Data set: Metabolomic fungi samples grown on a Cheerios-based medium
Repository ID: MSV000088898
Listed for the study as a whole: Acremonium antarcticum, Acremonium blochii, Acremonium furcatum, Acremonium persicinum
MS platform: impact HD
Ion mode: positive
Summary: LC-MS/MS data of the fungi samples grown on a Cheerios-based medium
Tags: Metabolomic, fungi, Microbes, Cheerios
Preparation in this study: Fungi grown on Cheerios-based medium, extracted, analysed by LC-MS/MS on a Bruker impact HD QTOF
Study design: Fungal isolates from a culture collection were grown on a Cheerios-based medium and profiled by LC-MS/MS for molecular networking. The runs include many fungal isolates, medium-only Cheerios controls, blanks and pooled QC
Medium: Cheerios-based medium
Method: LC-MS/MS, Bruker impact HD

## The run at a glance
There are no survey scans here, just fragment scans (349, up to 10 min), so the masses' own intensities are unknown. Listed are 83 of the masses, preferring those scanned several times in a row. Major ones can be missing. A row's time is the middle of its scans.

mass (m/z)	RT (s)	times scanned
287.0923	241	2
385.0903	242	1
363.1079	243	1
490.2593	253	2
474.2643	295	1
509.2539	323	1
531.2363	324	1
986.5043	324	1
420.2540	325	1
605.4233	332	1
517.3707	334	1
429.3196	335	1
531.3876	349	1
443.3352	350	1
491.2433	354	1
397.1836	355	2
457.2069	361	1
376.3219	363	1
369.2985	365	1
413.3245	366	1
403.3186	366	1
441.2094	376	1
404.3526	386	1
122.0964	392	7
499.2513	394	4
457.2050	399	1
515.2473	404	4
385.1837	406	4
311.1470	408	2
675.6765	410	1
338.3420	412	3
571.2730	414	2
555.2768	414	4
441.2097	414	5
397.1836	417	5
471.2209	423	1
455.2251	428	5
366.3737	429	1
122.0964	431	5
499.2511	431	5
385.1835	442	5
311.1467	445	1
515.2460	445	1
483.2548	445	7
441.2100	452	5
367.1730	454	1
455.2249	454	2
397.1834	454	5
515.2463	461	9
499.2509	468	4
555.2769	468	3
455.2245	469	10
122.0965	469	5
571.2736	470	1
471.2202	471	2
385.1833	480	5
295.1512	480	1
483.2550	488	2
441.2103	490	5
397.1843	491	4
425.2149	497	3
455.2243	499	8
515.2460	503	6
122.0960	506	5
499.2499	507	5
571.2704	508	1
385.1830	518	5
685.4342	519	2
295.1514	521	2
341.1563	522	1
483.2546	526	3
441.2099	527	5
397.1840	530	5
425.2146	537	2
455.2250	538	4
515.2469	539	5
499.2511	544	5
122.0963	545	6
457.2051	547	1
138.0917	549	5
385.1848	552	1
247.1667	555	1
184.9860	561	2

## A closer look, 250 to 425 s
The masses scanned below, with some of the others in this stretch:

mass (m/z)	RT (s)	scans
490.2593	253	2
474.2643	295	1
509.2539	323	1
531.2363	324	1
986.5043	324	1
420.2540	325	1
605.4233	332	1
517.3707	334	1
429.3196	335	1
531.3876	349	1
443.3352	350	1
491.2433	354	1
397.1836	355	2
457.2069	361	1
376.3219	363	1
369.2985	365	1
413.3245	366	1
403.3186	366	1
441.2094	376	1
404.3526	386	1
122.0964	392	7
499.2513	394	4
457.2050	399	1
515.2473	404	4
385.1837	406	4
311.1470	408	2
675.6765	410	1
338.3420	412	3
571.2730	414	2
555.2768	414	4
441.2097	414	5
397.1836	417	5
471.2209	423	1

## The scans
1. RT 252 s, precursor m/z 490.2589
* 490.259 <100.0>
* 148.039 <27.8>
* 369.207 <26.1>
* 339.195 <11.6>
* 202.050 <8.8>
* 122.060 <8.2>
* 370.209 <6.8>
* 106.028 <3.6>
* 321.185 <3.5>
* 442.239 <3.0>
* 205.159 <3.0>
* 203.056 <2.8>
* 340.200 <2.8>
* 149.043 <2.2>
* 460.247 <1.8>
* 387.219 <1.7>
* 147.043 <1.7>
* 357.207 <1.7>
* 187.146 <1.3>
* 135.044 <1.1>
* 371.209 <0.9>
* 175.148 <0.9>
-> Ion C30H36NO5+, likely [M+H]+ of C30H35NO5; structure open.
Assigned peaks:
106.028 = C6H4NO+
122.060 = C7H8NO+
147.043 = C9H7O2+
148.039 = C8H6NO2+
187.146 = C14H19+
202.050 = C11H8NO3+
205.159 = C14H21O+
321.185 = C22H25O2+
339.195 = C22H27O3+
357.207 = C22H29O4+
369.207 = C23H29O4+
442.239 = C29H32NO3+ (CH4O2 lost)
460.247 = C29H34NO4+ (CH2O lost)
490.259 = C30H36NO5+ (precursor)
Structure candidates for C30H35NO5 [M+H]+, most likely first:
decaturin C, CC1=CCC2C34CCC(O)(OC3)C(C)(C)C4CCC2(C)C12Cc1c(cc(-c3cccnc3)oc1=O)O2 0.15
CC1=CCC2C3(C)CCC(=O)C(C)(C)C3CCC2(C)C12Oc1cc(-c3cccnc3)oc(=O)c1C2O (in silico) 0.03
something else 0.82

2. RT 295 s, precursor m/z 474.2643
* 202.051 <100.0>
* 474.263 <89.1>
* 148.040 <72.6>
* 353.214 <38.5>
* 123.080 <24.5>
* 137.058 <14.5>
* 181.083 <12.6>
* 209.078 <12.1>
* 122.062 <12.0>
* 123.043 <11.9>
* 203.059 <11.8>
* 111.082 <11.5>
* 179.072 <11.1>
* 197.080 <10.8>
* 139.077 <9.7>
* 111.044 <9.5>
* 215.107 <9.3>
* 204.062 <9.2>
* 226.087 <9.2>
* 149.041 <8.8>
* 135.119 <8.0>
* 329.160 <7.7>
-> Tentative composition C30H36NO4+.
Assigned peaks:
111.044 = C6H7O2+
148.040 = C8H6NO2+
202.051 = C11H8NO3+
215.107 = C14H15O2+
226.087 = C14H12NO2+
474.263 = C30H36NO4+ (precursor)
Structure candidates for C30H35NO4 [M+H]+, most likely first:
decaturin D, CC1=CCC2C3(C)CCC(=O)C(C)(C)C3CCC2(C)C12Cc1c(cc(-c3cccnc3)oc1=O)O2 0.10
something else 0.90

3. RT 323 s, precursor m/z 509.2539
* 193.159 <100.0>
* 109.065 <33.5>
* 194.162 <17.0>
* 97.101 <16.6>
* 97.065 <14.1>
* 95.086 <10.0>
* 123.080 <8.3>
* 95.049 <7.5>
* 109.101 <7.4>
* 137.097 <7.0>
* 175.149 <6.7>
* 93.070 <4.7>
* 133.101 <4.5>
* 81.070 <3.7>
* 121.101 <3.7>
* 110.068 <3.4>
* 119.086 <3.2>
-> Ranked ion formulas (unconfirmed): C30H37O7+ 0.51. Under C30H37O7+: fragment formulas: 193.159 C13H21O+, 175.149 C13H19+, 137.097 C9H13O+, 133.101 C10H13+, 109.101 C8H13+, 109.065 C7H9O+, 97.101 C7H13+, 97.065 C6H9O+, 95.086 C7H11+, 95.049 C6H7O+, 93.070 C7H9+.

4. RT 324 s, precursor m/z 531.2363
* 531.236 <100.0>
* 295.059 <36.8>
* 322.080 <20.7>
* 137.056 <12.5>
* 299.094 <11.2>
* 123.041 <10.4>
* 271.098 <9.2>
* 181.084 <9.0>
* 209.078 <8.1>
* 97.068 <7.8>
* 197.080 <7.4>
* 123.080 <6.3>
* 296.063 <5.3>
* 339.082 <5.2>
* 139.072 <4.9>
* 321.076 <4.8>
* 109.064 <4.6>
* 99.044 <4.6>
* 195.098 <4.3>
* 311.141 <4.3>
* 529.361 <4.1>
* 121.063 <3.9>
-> Ranked ion formulas (unconfirmed): C30H36NaO7+ 0.26.

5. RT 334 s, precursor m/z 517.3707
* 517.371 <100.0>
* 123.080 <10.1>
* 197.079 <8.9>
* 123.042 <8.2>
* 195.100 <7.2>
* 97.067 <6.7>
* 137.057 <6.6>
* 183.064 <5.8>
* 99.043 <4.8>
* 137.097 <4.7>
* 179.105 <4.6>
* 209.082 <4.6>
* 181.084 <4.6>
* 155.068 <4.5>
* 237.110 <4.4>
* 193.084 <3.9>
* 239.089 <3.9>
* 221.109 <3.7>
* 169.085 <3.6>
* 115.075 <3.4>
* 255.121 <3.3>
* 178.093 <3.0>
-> Tentative composition C26H54NaO8+. Another ion of the same compound would help confirm this.
Assigned peaks:
99.043 = C5H7O2+
115.075 = C6H11O2+
155.068 = C6H12NaO3+
169.085 = C9H13O3+
179.105 = C11H15O2+
517.371 = C26H54NaO8+ (precursor)

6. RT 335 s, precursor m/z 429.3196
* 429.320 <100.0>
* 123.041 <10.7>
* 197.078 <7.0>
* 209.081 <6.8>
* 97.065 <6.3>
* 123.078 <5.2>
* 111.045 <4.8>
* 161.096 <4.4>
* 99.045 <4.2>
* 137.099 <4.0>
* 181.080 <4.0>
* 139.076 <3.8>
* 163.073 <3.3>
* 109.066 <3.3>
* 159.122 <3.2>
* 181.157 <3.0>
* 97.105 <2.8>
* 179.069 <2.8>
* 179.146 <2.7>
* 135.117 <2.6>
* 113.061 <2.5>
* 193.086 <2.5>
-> Low-mass fragments fit 135.117 C10H15+, 113.061 C6H9O2+, 99.045 C5H7O2+.

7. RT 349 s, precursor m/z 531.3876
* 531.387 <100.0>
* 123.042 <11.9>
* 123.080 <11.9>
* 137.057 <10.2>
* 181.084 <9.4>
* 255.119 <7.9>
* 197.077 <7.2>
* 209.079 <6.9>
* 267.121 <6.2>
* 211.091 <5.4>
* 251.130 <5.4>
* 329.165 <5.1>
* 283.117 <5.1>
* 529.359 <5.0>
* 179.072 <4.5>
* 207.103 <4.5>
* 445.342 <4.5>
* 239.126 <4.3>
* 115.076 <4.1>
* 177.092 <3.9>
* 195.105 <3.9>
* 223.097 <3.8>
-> Low-mass fragments fit 115.076 C6H11O2+.

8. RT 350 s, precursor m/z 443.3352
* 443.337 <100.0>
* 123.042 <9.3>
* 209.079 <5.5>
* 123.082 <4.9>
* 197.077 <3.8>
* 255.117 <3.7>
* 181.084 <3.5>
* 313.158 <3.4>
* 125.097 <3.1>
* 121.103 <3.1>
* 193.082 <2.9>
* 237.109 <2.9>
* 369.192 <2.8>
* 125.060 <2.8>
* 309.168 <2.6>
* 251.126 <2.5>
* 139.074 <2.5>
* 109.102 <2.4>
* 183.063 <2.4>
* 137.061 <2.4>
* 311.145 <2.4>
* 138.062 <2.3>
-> Low-mass fragments fit 125.097 C8H13O+, 125.060 C7H9O2+, 109.102 C8H13+.

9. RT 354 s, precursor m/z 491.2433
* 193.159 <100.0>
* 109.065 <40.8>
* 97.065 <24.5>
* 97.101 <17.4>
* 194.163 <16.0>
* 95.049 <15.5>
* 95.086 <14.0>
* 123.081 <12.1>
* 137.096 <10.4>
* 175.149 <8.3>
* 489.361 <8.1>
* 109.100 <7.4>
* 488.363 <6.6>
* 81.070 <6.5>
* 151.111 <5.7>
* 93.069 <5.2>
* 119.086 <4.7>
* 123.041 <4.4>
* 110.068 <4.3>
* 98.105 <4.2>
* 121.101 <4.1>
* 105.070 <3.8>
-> Low-mass fragments fit 109.065 C7H9O+, 97.101 C7H13+, 95.086 C7H11+, 81.070 C6H9+.

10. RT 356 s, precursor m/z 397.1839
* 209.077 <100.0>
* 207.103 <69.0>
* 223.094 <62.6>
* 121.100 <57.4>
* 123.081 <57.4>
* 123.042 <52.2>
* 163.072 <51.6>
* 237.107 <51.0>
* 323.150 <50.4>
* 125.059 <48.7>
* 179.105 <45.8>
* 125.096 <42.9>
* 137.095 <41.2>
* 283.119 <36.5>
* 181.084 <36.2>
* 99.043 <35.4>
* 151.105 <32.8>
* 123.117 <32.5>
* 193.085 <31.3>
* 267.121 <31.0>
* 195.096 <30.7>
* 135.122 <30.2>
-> Low-mass fragments fit 123.117 C9H15+.

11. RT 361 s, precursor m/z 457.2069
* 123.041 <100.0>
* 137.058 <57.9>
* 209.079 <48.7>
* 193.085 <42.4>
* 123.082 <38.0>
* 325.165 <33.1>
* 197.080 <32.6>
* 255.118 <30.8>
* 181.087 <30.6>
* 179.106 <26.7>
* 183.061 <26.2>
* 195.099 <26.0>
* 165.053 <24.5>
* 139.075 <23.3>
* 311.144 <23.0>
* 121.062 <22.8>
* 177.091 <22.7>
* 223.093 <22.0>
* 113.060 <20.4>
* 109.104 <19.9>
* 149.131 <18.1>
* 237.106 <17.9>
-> Neutral losses: C5H8O4 to 325.165.

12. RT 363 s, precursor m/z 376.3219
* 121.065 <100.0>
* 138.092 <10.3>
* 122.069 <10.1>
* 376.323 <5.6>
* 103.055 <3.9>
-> [M+H]+ of C24H41NO2; probably N-[2-(4-hydroxyphenyl)ethyl]hexadecanamide, CCCCCCCCCCCCCCCC(=O)NCCc1ccc(O)cc1 or a near isomer.
Assigned peaks:
138.092 = C8H12NO+
376.323 = C24H42NO2+ (precursor)
Structure candidates for C24H41NO2 [M+H]+, most likely first:
N-[2-(4-hydroxyphenyl)ethyl]hexadecanamide, CCCCCCCCCCCCCCCC(=O)NCCc1ccc(O)cc1 0.48
something else 0.52

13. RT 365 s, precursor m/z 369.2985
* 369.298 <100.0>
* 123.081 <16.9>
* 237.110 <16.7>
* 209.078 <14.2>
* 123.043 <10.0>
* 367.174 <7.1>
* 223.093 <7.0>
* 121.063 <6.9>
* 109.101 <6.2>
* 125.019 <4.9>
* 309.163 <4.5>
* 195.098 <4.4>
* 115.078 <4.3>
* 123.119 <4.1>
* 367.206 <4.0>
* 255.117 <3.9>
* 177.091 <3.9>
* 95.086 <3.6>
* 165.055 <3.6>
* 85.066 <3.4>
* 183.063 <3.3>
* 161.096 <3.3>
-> Tentative composition C22H41O4+. This scan alone may not settle the call.

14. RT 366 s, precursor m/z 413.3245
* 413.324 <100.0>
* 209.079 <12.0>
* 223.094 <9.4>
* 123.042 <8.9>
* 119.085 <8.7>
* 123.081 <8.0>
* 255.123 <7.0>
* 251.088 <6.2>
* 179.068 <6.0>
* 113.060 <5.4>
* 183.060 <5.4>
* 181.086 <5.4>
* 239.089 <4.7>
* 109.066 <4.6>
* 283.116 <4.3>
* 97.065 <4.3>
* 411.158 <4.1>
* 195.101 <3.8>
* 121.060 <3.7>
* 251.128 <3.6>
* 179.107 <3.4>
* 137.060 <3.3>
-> Low-mass fragments fit 119.085 C9H11+, 113.060 C6H9O2+.

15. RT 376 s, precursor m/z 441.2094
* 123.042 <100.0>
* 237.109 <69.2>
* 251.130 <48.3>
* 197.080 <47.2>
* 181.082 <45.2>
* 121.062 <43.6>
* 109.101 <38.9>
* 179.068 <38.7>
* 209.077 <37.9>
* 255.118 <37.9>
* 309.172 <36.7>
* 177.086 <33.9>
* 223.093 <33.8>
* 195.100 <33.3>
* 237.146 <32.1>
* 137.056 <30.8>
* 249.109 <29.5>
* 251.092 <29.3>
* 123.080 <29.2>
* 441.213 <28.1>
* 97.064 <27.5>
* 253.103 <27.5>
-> Ion C20H34NaO9+, likely [M+Na]+ of C20H34O9; structure open.
Assigned peaks:
97.064 = C6H9O+
109.101 = C8H13+
237.146 = C12H22NaO3+
249.109 = C12H18NaO4+
253.103 = C11H18NaO5+
441.213 = C20H34NaO9+ (precursor)

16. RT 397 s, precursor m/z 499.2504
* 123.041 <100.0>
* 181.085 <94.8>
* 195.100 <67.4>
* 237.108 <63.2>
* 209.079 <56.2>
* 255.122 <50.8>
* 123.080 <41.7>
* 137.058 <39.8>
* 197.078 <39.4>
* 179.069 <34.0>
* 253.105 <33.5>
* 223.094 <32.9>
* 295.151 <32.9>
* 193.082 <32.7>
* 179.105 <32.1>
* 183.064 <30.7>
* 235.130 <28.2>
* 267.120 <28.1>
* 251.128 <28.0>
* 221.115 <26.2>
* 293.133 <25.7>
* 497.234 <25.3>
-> Ranked ion formulas (unconfirmed): C23H40NaO10+ 0.14.

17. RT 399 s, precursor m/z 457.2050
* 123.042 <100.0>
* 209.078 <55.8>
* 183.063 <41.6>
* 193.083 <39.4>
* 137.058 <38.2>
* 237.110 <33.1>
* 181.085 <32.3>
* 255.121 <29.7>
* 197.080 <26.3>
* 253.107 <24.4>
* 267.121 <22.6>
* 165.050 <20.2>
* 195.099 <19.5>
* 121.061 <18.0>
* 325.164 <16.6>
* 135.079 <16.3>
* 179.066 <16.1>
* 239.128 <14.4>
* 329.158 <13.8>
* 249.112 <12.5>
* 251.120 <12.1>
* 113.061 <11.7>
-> Ion C20H34NaO10+, likely [M+Na]+ of C20H34O10; structure open. This scan alone may not settle the call.
Assigned peaks:
135.079 = C9H11O+
239.128 = C13H19O4+
249.112 = C14H17O4+
253.107 = C13H17O5+

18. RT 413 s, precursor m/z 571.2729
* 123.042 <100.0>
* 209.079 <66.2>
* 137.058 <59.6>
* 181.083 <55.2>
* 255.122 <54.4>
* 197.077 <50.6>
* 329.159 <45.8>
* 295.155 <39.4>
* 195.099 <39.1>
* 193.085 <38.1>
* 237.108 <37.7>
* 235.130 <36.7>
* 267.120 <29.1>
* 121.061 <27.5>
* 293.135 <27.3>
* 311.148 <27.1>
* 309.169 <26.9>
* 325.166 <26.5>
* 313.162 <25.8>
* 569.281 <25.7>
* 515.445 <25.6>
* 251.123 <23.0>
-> Ranked ion formulas (unconfirmed): C26H44NaO12+ 0.13.

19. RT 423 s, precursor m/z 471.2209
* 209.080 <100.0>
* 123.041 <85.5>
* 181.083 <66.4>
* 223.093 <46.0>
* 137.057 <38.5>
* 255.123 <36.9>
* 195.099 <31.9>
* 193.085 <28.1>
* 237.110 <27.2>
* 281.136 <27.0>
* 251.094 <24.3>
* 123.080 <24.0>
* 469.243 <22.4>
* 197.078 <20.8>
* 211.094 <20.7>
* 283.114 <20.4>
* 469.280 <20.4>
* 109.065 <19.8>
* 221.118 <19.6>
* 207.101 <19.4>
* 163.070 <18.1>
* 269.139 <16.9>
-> No confident match or formula.

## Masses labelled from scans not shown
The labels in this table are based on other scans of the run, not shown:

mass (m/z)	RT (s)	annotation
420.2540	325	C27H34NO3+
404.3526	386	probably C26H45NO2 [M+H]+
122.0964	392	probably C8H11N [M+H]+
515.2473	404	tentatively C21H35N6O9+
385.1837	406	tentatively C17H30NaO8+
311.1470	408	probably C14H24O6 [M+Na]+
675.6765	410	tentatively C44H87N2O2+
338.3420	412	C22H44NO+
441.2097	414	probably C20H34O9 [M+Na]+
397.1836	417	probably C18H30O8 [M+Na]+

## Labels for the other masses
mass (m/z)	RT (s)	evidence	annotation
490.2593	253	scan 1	probably C30H35NO5 [M+H]+
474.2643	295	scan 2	tentatively C30H36NO4+
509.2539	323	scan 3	no label
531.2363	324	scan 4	no label
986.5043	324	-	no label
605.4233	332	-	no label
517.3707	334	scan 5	tentatively C26H54NaO8+
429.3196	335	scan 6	no label
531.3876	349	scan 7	no label
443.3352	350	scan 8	no label
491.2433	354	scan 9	no label
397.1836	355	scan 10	no label
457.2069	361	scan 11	no label
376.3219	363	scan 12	likely N-[2-(4-hydroxyphenyl)ethyl]hexadecanamide or an isomer, C24H41NO2 [M+H]+
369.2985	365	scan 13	tentatively C22H41O4+
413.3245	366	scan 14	no label
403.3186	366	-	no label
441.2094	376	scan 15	probably C20H34O9 [M+Na]+
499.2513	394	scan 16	no label
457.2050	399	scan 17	probably C20H34O10 [M+Na]+
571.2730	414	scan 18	no label
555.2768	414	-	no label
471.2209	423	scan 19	no label